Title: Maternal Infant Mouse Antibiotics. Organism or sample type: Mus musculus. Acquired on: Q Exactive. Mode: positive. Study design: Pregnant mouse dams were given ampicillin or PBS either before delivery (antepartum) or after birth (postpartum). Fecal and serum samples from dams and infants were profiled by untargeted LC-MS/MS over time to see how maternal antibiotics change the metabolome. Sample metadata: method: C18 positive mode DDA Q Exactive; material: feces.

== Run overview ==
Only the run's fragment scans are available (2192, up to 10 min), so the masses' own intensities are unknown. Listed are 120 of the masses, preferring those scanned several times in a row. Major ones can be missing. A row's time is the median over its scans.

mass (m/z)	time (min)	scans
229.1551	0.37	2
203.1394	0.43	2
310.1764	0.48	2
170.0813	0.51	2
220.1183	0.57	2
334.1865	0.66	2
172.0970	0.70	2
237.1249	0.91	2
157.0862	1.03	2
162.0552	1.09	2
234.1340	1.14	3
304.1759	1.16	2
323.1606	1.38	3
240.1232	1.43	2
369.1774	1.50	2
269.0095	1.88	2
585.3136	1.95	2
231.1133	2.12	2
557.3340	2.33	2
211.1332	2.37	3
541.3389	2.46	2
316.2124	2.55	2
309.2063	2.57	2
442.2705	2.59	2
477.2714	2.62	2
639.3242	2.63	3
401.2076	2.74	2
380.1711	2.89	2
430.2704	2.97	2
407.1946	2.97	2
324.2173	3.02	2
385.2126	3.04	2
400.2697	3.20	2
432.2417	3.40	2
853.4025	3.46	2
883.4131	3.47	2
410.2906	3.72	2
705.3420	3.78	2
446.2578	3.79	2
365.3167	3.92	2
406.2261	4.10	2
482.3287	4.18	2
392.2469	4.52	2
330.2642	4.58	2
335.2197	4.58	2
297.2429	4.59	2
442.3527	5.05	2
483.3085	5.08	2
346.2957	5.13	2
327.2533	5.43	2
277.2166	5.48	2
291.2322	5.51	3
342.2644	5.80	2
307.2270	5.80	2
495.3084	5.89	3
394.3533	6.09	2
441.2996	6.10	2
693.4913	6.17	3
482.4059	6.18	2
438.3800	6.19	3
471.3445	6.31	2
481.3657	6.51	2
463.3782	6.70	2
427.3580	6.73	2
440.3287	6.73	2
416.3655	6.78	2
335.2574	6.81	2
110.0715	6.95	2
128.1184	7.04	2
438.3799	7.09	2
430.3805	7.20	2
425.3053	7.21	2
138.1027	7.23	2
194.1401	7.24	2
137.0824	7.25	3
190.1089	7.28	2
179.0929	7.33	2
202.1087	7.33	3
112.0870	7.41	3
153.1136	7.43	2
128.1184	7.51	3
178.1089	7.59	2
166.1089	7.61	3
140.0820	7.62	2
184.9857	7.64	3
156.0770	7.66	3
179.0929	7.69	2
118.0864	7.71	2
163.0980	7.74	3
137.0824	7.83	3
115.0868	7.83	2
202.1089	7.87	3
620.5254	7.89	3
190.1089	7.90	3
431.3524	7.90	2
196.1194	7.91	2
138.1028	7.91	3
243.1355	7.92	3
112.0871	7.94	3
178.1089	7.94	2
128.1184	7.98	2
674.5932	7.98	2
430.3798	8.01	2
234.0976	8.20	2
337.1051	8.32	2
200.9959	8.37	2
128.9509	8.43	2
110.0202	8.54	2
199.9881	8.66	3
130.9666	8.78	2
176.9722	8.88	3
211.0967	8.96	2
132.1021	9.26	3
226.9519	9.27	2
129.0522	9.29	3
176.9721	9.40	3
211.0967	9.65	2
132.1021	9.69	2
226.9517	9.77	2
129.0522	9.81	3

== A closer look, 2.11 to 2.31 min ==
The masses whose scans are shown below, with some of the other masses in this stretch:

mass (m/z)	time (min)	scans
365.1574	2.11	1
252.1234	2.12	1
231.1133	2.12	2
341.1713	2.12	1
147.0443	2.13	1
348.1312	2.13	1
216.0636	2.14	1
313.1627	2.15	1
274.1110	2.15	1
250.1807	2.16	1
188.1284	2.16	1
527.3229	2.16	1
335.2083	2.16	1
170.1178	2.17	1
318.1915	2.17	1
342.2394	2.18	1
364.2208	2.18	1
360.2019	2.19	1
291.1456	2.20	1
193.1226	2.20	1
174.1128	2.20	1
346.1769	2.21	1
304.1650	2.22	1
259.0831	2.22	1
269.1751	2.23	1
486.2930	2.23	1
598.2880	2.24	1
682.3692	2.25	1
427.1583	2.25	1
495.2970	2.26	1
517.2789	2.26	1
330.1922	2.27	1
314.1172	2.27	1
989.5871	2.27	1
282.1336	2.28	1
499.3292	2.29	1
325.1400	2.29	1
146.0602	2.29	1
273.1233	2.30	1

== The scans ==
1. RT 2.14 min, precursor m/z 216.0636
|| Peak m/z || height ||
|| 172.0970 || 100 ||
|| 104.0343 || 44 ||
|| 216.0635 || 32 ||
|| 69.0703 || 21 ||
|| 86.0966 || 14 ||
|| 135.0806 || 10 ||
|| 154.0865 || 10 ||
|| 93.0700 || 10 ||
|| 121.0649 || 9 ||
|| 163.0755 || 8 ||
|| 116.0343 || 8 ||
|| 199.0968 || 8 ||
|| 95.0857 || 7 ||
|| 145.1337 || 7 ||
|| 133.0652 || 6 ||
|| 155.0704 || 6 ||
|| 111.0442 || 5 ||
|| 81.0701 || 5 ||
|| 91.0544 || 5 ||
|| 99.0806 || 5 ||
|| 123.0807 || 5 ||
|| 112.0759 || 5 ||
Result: Composition C10H11NNaO3+; not identified further. Another ion of the same compound would help confirm this. Much of the strong signal is not assigned to this ion.

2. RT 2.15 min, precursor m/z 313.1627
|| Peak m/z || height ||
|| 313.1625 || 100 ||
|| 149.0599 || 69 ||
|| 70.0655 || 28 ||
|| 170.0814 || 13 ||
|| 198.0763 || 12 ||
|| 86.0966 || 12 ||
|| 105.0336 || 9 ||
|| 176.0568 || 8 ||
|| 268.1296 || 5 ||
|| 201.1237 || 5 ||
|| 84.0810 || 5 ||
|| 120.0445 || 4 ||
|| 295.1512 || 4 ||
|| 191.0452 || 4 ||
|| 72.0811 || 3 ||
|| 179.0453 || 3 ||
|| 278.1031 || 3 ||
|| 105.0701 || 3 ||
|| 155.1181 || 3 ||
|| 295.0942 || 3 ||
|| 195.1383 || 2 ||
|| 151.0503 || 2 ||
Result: Small ions: 86.0966 C5H12N+, 84.0810 C5H10N+, 70.0655 C4H8N+. No formula scored well. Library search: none.

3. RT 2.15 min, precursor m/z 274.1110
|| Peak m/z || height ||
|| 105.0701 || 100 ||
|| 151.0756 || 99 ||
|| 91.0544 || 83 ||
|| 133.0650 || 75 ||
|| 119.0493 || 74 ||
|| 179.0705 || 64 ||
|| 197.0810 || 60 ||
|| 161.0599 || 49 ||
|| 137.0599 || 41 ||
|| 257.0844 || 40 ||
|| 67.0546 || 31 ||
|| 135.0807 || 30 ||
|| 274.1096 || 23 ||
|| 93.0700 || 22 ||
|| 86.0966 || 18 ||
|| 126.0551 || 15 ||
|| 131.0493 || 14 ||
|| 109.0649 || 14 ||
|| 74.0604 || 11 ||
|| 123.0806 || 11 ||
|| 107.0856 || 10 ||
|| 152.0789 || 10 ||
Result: Best ion formula, uncertain: C12H20NO4S+. Confidence 0.80.
Fragment ions: 274.1096 C12H20NO4S+ (precursor); 257.0844 C12H17O4S+ (NH3 lost); 197.0810 C10H13O4+ (C2H7NS lost); 179.0705 C10H11O3+; 161.0599 C10H9O2+; 151.0756 C9H11O2+; 137.0599 C8H9O2+; 135.0807 C9H11O+; 133.0650 C9H9O+; 131.0493 C9H7O+; 123.0806 C8H11O+; 119.0493 C8H7O+; 109.0649 C7H9O+; 107.0856 C8H11+; 105.0701 C8H9+; 93.0700 C7H9+; 91.0544 C7H7+; 67.0546 C5H7+

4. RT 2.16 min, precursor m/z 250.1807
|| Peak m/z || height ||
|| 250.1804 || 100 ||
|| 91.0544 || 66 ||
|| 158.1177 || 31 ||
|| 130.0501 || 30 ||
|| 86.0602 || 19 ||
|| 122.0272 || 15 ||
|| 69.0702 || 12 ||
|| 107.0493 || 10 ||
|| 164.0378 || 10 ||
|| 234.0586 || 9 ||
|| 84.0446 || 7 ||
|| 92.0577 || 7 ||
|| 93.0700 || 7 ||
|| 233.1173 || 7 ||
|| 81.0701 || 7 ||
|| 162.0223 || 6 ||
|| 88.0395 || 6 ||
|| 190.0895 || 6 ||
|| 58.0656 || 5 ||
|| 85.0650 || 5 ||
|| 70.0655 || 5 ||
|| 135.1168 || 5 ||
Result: Best ion formula, uncertain: C15H24NO2+. Confidence 0.86.
Fragment ions: 250.1804 C15H24NO2+ (precursor); 158.1177 C8H16NO2+ (C7H8 lost); 135.1168 C10H15+; 107.0493 C7H7O+; 93.0700 C7H9+; 91.0544 C7H7+; 88.0395 C3H6NO2+; 86.0602 C4H8NO+; 85.0650 C5H9O+; 84.0446 C4H6NO+; 81.0701 C6H9+; 70.0655 C4H8N+; 69.0702 C5H9+; 58.0656 C3H8N+

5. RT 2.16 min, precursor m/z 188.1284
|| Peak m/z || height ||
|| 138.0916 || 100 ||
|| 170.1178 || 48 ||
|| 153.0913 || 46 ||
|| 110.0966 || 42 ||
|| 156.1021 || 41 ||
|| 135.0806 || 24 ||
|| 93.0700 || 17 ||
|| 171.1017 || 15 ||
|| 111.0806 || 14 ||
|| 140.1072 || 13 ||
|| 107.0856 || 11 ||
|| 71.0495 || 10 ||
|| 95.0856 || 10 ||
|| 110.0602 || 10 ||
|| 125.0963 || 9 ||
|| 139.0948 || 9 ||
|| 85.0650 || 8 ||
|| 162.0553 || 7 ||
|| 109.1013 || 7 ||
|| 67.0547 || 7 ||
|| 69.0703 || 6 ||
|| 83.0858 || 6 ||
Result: C9H18NO3+; most likely C9H17NO3 as [M+H]+. No structure assigned. Confidence 0.94.
Fragment ions: 171.1017 C9H15O3+ (NH3 lost); 170.1178 C9H16NO2+ (H2O lost); 156.1021 C8H14NO2+ (CH4O lost); 153.0913 C9H13O2+ (H2O + NH3 lost); 140.1072 C8H14NO+ (CH4O2 lost); 138.0916 C8H12NO+; 135.0806 C9H11O+ (2 H2O + NH3 lost); 125.0963 C8H13O+ (CH5NO2 lost); 111.0806 C7H11O+ (C2H7NO2 lost); 110.0966 C7H12N+ (C2H6O3 lost); 110.0602 C6H8NO+; 109.1013 C8H13+ (CH5NO3 lost); 107.0856 C8H11+; 95.0856 C7H11+ (C2H7NO3 lost); 93.0700 C7H9+; 85.0650 C5H9O+; 83.0858 C6H11+; 71.0495 C4H7O+; 69.0703 C5H9+; 67.0547 C5H7+

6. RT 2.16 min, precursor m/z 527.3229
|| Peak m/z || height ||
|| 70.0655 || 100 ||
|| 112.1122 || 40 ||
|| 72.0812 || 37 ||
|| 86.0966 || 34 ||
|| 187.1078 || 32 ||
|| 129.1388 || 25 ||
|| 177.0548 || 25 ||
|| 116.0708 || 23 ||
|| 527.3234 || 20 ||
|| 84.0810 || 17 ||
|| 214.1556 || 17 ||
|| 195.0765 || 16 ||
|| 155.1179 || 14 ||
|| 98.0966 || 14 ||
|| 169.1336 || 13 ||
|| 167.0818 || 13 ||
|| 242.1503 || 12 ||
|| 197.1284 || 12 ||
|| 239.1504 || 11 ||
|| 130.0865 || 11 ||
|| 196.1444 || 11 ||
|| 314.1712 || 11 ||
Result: Small ions: 169.1336 C9H17N2O+, 167.0818 C8H11N2O2+, 155.1179 C8H15N2O+, 130.0865 C6H12NO2+, 129.1388 C7H17N2+, 116.0708 C5H10NO2+, 112.1122 C7H14N+, 98.0966 C6H12N+, 86.0966 C5H12N+, 84.0810 C5H10N+, 72.0812 C4H10N+, 70.0655 C4H8N+. No formula scored well. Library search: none.

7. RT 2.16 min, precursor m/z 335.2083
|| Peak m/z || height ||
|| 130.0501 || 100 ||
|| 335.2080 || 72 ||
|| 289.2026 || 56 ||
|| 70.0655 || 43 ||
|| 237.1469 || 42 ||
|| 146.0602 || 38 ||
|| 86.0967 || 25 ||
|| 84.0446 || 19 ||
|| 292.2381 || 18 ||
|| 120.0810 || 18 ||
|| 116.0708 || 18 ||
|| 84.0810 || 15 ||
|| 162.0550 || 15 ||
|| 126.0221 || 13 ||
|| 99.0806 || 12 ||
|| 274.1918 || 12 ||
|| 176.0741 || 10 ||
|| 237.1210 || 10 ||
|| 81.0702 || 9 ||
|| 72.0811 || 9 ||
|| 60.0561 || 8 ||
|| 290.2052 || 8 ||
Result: Neutral losses: CH2O2 to 289.2026. Formula candidates: C17H27N4O3+ 0.78. Top candidate: [M+H]+ of C17H26N4O3. Under C17H27N4O3+: fragments: 289.2026 C16H25N4O+, 274.1918 C16H24N3O+, 162.0550 C9H8NO2+, 146.0602 C9H8NO+, 130.0501 C5H8NO3+, 120.0810 C8H10N+, 116.0708 C5H10NO2+, 99.0806 C6H11O+, 86.0967 C5H12N+, 84.0810 C5H10N+, 84.0446 C4H6NO+, 81.0702 C6H9+, 72.0811 C4H10N+, 70.0655 C4H8N+. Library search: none.

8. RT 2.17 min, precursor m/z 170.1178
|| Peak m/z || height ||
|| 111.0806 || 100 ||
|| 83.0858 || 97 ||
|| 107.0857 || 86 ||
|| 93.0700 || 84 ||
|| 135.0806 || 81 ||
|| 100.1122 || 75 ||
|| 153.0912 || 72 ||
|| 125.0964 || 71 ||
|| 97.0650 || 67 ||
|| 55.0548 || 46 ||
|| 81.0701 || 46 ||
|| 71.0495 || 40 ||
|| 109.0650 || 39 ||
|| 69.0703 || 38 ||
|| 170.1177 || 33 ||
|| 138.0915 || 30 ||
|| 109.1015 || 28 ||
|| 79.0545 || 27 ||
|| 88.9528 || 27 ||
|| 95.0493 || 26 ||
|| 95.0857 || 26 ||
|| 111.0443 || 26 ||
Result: Comes out with scan 5, and the two masses fit one molecule, C9H17NO3, as [M+H]+ there and [M+H-H2O]+ here. So this ion is probably C9H16NO2+.
Fragment ions: 170.1177 C9H16NO2+ (precursor); 153.0912 C9H13O2+ (NH3 lost); 138.0915 C8H12NO+ (CH4O lost); 135.0806 C9H11O+ (H2O + NH3 lost); 125.0964 C8H13O+ (CH3NO lost); 111.0806 C7H11O+ (C2H5NO lost); 111.0443 C6H7O2+ (C3H9N lost); 109.1015 C8H13+ (CH3NO2 lost); 109.0650 C7H9O+ (C2H7NO lost); 107.0857 C8H11+ (CH5NO2 lost); 100.1122 C6H14N+ (C3H2O2 lost); 97.0650 C6H9O+ (C3H7NO lost); 95.0857 C7H11+ (C2H5NO2 lost); 95.0493 C6H7O+ (C3H9NO lost); 93.0700 C7H9+ (C2H7NO2 lost); 83.0858 C6H11+ (C3H5NO2 lost); 81.0701 C6H9+ (C3H7NO2 lost); 79.0545 C6H7+ (C3H9NO2 lost); 71.0495 C4H7O+ (C5H9NO lost); 69.0703 C5H9+; 55.0548 C4H7+

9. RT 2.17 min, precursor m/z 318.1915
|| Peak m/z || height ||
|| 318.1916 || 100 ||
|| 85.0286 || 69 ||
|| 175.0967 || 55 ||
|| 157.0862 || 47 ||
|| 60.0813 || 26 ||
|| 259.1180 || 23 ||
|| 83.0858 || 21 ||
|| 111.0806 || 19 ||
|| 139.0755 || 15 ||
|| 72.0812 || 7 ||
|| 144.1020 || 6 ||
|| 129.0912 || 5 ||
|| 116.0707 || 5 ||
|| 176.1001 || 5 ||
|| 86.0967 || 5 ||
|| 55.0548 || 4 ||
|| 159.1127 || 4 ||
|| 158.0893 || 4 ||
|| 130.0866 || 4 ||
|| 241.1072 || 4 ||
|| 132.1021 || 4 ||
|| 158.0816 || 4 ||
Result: Lipid: CAR 8:1;O2 (C15H27NO6, [M+H]+).
Fragment ions: 318.1916 C15H28NO6+ (precursor); 259.1180 C12H19O6+ (C3H9N lost); 241.1072 C12H17O5+; 175.0967 C8H15O4+; 158.0816 C7H12NO3+; 157.0862 C8H13O3+; 144.1020 C7H14NO2+; 139.0755 C8H11O2+; 132.1021 C6H14NO2+; 130.0866 C6H12NO2+; 129.0912 C7H13O2+; 116.0707 C5H10NO2+; 111.0806 C7H11O+; 86.0967 C5H12N+; 85.0286 C4H5O2+; 83.0858 C6H11+; 72.0812 C4H10N+; 60.0813 C3H10N+; 55.0548 C4H7+

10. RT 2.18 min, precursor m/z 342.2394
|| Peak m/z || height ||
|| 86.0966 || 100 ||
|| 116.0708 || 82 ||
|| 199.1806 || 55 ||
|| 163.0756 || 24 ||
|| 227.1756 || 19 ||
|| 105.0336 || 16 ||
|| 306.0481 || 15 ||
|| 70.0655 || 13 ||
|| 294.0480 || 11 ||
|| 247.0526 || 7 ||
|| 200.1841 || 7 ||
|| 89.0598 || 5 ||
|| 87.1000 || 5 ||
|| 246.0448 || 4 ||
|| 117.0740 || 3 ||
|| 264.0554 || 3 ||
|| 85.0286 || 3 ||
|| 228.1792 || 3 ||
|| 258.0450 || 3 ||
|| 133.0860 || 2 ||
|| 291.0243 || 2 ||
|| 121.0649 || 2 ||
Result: [M+H]+ of C17H31N3O4; a weak lead is Ile-Ile-Pro, CCC(C)C(N)C(=O)NC(C(=O)N1CCCC1C(=O)O)C(C)CC or something close to it. Confidence 0.52. Class: Carboxylic acids and derivatives.
Candidates for C17H31N3O4 [M+H]+, with the chance of each: Ile-Ile-Pro, CCC(C)C(N)C(=O)NC(C(=O)N1CCCC1C(=O)O)C(C)CC, p=0.25; Ile-Leu-Pro, CCC(C)C(N)C(=O)NC(CC(C)C)C(=O)N1CCCC1C(=O)O, p=0.08; Leu-Ile-Pro, CCC(C)C(NC(=O)C(N)CC(C)C)C(=O)N1CCCC1C(=O)O, p=0.05; Leu-Leu-Pro, CC(C)CC(N)C(=O)NC(CC(C)C)C(=O)N1CCCC1C(=O)O, p=0.05; something else, p=0.57
Fragment ions: 227.1756 C12H23N2O2+; 199.1806 C11H23N2O+; 163.0756 C10H11O2+; 116.0708 C5H10NO2+; 105.0336 C7H5O+; 86.0966 C5H12N+; 70.0655 C4H8N+

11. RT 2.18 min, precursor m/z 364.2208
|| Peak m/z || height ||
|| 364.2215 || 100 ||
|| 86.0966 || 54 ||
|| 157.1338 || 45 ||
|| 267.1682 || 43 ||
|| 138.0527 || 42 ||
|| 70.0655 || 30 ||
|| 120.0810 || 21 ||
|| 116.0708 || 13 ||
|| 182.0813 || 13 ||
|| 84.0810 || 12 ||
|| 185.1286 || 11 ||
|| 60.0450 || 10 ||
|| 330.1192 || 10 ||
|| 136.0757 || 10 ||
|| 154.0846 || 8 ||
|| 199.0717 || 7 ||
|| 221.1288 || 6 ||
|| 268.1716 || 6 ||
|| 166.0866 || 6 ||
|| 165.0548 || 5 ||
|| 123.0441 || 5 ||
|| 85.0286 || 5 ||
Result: Comes out with scan 10, and the two masses fit one molecule, C17H31N3O4, as [M+H]+ there and [M+Na]+ here. The ion is then C17H31N3NaO4+.
Fragment ions: 364.2215 C17H31N3NaO4+ (precursor); 267.1682 C12H24N2NaO3+ (C5H7NO lost); 221.1288 C12H17N2O2+; 199.0717 C8H11N2O4+; 185.1286 C9H17N2O2+; 182.0813 C9H12NO3+; 166.0866 C9H12NO2+; 165.0548 C9H9O3+; 157.1338 C8H17N2O+; 154.0846 C6H13NNaO2+; 138.0527 C5H9NNaO2+; 136.0757 C8H10NO+; 123.0441 C7H7O2+; 120.0810 C8H10N+; 116.0708 C5H10NO2+; 86.0966 C5H12N+; 85.0286 C4H5O2+; 84.0810 C5H10N+; 70.0655 C4H8N+; 60.0450 C2H6NO+

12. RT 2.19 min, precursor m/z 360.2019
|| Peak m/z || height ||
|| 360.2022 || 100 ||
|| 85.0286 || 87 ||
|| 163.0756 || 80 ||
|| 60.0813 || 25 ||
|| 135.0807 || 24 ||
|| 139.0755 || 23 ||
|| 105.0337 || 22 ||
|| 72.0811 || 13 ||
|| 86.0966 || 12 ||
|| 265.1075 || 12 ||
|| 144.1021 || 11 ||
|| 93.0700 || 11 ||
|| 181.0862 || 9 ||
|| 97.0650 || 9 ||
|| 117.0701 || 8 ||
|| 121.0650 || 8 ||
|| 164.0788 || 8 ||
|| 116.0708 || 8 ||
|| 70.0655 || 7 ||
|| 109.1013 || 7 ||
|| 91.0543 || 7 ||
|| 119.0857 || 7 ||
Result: A weak lead: CAR 10:2;O3, C17H29NO7, [M+H]+. Confidence 0.77.
Fragment ions: 360.2022 C17H30NO7+ (precursor); 265.1075 C14H17O5+; 181.0862 C10H13O3+; 163.0756 C10H11O2+; 144.1021 C7H14NO2+; 139.0755 C8H11O2+; 135.0807 C9H11O+; 121.0650 C8H9O+; 119.0857 C9H11+; 117.0701 C9H9+; 116.0708 C5H10NO2+; 109.1013 C8H13+; 105.0337 C7H5O+; 97.0650 C6H9O+; 93.0700 C7H9+; 91.0543 C7H7+; 86.0966 C5H12N+; 85.0286 C4H5O2+; 72.0811 C4H10N+; 70.0655 C4H8N+; 60.0813 C3H10N+

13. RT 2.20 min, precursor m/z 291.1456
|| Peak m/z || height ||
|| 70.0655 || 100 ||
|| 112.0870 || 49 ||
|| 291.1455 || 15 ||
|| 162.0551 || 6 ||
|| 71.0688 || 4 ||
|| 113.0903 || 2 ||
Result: Ion C14H19N4O3+; neutral C14H18N4O3, RDBE 8; structure open.
Fragment ions: 291.1455 C14H19N4O3+ (precursor); 162.0551 C9H8NO2+; 112.0870 C5H10N3+; 70.0655 C4H8N+

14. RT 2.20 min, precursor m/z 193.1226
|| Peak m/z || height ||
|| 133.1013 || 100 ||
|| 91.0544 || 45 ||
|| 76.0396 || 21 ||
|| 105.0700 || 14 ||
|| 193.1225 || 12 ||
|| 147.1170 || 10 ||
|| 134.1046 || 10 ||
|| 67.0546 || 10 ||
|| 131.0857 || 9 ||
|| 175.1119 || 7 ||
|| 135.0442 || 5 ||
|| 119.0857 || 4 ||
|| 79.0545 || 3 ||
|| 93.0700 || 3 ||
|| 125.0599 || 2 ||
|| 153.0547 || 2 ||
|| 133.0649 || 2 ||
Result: Composition C12H17O2+; not identified further. Confidence 1.00.
Fragment ions: 193.1225 C12H17O2+ (precursor); 175.1119 C12H15O+ (H2O lost); 147.1170 C11H15+ (CH2O2 lost); 135.0442 C8H7O2+ (C4H10 lost); 133.1013 C10H13+ (C2H4O2 lost); 131.0857 C10H11+ (C2H6O2 lost); 105.0700 C8H9+ (C4H8O2 lost); 91.0544 C7H7+; 67.0546 C5H7+

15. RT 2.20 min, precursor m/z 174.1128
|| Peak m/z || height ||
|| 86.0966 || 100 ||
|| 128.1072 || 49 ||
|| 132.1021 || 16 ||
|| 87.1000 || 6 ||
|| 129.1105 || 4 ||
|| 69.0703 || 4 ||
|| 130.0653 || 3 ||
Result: [M+H]+ of C8H15NO3; a weak lead is N-acetyl-l-leucine, CC(=O)NC(CC(C)C)C(=O)O or something close to it. Confidence 0.64. Class: Carboxylic acids and derivatives.
Fragment ions: 132.1021 C6H14NO2+ (C2H2O lost); 128.1072 C7H14NO+ (CH2O2 lost); 86.0966 C5H12N+ (C3H4O3 lost)

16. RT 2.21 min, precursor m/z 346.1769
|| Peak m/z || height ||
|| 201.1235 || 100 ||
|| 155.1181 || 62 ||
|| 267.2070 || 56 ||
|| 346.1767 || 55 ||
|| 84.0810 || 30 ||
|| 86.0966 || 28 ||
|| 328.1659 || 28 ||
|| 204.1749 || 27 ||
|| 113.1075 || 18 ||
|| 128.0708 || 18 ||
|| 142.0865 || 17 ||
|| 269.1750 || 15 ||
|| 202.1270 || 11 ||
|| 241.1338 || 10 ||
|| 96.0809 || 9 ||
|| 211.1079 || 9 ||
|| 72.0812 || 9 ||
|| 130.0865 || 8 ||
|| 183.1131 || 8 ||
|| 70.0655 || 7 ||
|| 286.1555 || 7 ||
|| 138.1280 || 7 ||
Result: Neutral losses: H2O to 328.1659. Small ions: 155.1181 C8H15N2O+, 142.0865 C7H12NO2+, 138.1280 C9H16N+, 130.0865 C6H12NO2+, 128.0708 C6H10NO2+, 113.1075 C6H13N2+, 96.0809 C6H10N+, 86.0966 C5H12N+, 84.0810 C5H10N+, 72.0812 C4H10N+, 70.0655 C4H8N+. No formula scored well. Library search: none.

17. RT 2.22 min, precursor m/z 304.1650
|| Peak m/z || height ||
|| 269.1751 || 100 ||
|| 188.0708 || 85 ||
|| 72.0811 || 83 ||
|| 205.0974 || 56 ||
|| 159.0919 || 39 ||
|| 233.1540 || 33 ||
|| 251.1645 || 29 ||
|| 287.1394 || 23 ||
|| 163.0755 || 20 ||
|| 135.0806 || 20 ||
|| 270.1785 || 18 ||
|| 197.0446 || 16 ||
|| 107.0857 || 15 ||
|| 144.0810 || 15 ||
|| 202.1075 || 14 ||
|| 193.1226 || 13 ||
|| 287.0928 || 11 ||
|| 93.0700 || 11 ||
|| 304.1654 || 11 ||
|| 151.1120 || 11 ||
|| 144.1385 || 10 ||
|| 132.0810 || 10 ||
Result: Likely Val-trp, CC(C)C(N)C(=O)NC(Cc1c[nH]c2ccccc12)C(=O)O or a close isomer (C16H21N3O3, [M+H]+). Confidence 0.78. Class: Carboxylic acids and derivatives.
Fragment ions: 304.1654 C16H22N3O3+ (precursor); 287.1394 C16H19N2O3+ (NH3 lost); 233.1540 C15H21O2+ (CHN3O lost); 205.0974 C11H13N2O2+ (C5H9NO lost); 193.1226 C12H17O2+; 188.0708 C11H10NO2+; 163.0755 C10H11O2+; 159.0919 C10H11N2+; 151.1120 C10H15O+; 144.1385 C8H18NO+; 144.0810 C10H10N+; 135.0806 C9H11O+; 132.0810 C9H10N+; 107.0857 C8H11+; 93.0700 C7H9+; 72.0811 C4H10N+

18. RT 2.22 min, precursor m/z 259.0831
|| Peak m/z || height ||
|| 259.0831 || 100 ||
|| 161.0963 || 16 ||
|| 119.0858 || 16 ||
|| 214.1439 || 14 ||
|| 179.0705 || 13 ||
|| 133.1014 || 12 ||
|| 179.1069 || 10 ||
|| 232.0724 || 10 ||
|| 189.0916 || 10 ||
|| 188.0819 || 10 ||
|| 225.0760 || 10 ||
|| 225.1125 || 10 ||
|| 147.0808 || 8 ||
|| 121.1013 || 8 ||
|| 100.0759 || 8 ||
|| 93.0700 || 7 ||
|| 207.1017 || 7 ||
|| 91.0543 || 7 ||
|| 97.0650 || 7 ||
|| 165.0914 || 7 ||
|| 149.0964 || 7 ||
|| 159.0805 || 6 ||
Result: Composition C12H11N4O3+; not identified further. This scan alone may not settle the call.

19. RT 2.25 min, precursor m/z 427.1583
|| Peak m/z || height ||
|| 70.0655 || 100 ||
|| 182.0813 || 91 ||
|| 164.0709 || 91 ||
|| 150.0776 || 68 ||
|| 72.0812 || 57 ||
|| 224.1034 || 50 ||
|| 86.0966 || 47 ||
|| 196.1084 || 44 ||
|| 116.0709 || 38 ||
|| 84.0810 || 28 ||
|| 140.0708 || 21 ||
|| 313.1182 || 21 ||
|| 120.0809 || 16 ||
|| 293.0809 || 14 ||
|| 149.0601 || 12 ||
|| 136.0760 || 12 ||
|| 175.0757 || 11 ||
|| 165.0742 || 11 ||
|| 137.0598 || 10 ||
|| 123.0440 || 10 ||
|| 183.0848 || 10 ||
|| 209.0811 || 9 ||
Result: Small ions: 150.0776 C6H8N5+, 140.0708 C7H10NO2+, 137.0598 C8H9O2+, 136.0760 C8H10NO+, 123.0440 C7H7O2+, 120.0809 C8H10N+, 116.0709 C5H10NO2+, 86.0966 C5H12N+, 84.0810 C5H10N+, 72.0812 C4H10N+, 70.0655 C4H8N+. Formula candidates: C16H23N6O8+ 0.11. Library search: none.

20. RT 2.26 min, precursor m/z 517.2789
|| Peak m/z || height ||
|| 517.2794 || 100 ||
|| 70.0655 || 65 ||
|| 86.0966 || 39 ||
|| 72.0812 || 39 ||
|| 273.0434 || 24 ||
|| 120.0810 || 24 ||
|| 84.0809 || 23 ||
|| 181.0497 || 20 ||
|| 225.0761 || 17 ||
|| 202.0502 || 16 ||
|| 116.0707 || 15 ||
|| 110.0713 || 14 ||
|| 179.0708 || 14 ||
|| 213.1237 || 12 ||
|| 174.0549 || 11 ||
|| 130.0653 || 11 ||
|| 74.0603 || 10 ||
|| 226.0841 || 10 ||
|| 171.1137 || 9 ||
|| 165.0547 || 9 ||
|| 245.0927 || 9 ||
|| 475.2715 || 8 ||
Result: C28H38N4NaO4+; most likely C28H38N4O4 as [M+Na]+. No structure assigned. Another ion of the same compound would help confirm this. Confidence 0.90.
Fragment ions: 517.2794 C28H38N4NaO4+ (precursor); 475.2715 C28H35N4O3+; 245.0927 C13H13N2O3+; 226.0841 C12H13NNaO2+; 225.0761 C12H12NNaO2+•; 213.1237 C10H17N2O3+; 202.0502 C11H8NO3+; 179.0708 C10H11O3+; 174.0549 C10H8NO2+; 165.0547 C9H9O3+; 130.0653 C9H8N+; 120.0810 C8H10N+; 116.0707 C5H10NO2+; 110.0713 C5H8N3+; 86.0966 C5H12N+; 84.0809 C5H10N+; 74.0603 C3H8NO+; 72.0812 C4H10N+; 70.0655 C4H8N+

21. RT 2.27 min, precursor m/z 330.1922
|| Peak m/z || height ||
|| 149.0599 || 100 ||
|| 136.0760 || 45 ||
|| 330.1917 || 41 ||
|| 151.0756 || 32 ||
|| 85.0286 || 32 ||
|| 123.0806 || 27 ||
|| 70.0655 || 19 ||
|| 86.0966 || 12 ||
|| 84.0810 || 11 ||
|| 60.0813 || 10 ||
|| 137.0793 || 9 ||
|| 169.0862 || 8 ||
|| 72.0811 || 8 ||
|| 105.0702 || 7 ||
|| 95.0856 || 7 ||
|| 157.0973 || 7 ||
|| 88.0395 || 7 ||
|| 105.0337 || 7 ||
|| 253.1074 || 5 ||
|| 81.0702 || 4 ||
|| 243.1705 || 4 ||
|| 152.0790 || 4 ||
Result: Composition C16H28NO6+; not identified further. Confidence 0.91.
Fragment ions: 330.1917 C16H28NO6+ (precursor); 253.1074 C13H17O5+; 169.0862 C9H13O3+; 151.0756 C9H11O2+; 149.0599 C9H9O2+; 136.0760 C8H10NO+; 123.0806 C8H11O+; 105.0702 C8H9+; 105.0337 C7H5O+; 95.0856 C7H11+; 88.0395 C3H6NO2+; 86.0966 C5H12N+; 85.0286 C4H5O2+; 84.0810 C5H10N+; 81.0702 C6H9+; 72.0811 C4H10N+; 70.0655 C4H8N+; 60.0813 C3H10N+

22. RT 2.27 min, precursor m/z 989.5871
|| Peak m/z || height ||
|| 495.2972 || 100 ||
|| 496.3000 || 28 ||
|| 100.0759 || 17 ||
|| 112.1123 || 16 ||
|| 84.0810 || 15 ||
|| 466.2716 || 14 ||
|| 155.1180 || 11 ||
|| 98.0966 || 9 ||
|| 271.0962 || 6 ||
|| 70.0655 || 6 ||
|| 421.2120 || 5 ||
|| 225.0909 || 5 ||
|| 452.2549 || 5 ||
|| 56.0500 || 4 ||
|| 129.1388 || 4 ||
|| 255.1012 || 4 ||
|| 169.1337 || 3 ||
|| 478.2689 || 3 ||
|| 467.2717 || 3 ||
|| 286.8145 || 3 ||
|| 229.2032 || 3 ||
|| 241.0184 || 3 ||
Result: Elutes with scan 20, and together they fit one molecule, C28H38N4O4, as [M+Na]+ there and [2M+H]+ here. The ion is then C56H77N8O8+.
Fragment ions: 452.2549 C26H34N3O4+; 421.2120 C25H29N2O4+; 271.0962 C16H15O4+; 225.0909 C15H13O2+; 155.1180 C8H15N2O+; 112.1123 C7H14N+; 100.0759 C5H10NO+; 98.0966 C6H12N+; 84.0810 C5H10N+; 70.0655 C4H8N+

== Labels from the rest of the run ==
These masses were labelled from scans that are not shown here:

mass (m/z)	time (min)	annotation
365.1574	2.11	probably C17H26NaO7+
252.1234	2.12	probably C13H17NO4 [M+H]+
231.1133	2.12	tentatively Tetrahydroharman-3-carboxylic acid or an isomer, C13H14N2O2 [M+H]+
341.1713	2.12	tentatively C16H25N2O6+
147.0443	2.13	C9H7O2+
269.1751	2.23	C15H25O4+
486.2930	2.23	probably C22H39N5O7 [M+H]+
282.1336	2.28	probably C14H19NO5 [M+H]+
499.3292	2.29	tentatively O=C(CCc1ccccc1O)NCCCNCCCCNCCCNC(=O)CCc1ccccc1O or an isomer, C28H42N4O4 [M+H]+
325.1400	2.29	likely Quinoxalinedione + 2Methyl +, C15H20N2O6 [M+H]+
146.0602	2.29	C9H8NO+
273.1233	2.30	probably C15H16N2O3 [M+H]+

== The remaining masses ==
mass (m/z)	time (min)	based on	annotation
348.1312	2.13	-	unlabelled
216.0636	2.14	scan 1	probably C10H11NNaO3+ (the spectrum may be mixed)
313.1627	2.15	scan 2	unlabelled
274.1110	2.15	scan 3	tentatively C12H20NO4S+
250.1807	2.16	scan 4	tentatively C15H24NO2+
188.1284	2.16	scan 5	probably C9H17NO3 [M+H]+
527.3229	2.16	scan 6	unlabelled
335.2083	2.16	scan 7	unlabelled
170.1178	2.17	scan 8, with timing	probably [M+H-H2O]+ of the molecule that gives 188.1284 (C9H17NO3)
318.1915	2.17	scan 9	CAR 8:1;O2, C15H27NO6 [M+H]+
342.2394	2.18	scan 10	tentatively Ile-Ile-Pro or an isomer, C17H31N3O4 [M+H]+
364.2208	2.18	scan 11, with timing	probably [M+Na]+ of the molecule that gives 342.2394 (tentatively Ile-Ile-Pro or an isomer)
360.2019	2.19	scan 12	tentatively CAR 10:2;O3, C17H29NO7 [M+H]+
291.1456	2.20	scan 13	C14H19N4O3+
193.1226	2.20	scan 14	C12H17O2+
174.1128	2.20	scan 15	tentatively N-acetyl-l-leucine or an isomer, C8H15NO3 [M+H]+
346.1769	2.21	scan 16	unlabelled
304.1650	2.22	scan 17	likely Val-trp or an isomer, C16H21N3O3 [M+H]+
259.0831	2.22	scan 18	probably C12H11N4O3+
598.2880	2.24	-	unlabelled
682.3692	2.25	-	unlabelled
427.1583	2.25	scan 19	unlabelled
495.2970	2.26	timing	probably [M+H]+ of the molecule that gives 517.2789 (C28H38N4O4)
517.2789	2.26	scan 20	probably C28H38N4O4 [M+Na]+
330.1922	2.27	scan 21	C16H28NO6+
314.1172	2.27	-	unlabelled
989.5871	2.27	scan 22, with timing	probably [2M+H]+ of the molecule that gives 517.2789 (C28H38N4O4)

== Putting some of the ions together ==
- At 2.16 min, 2 masses probably come from one molecule, C9H17NO3: 188.1284 [M+H]+ and 170.1178 [M+H-H2O]+.
- At 2.18 min, 2 masses probably come from one molecule, tentatively Ile-Ile-Pro or an isomer (C17H31N3O4): 342.2394 [M+H]+ and 364.2208 [M+Na]+.
- At 2.26 min, 3 masses probably come from one molecule, C28H38N4O4: 517.2789 [M+Na]+, 495.2970 [M+H]+ and 989.5871 [2M+H]+.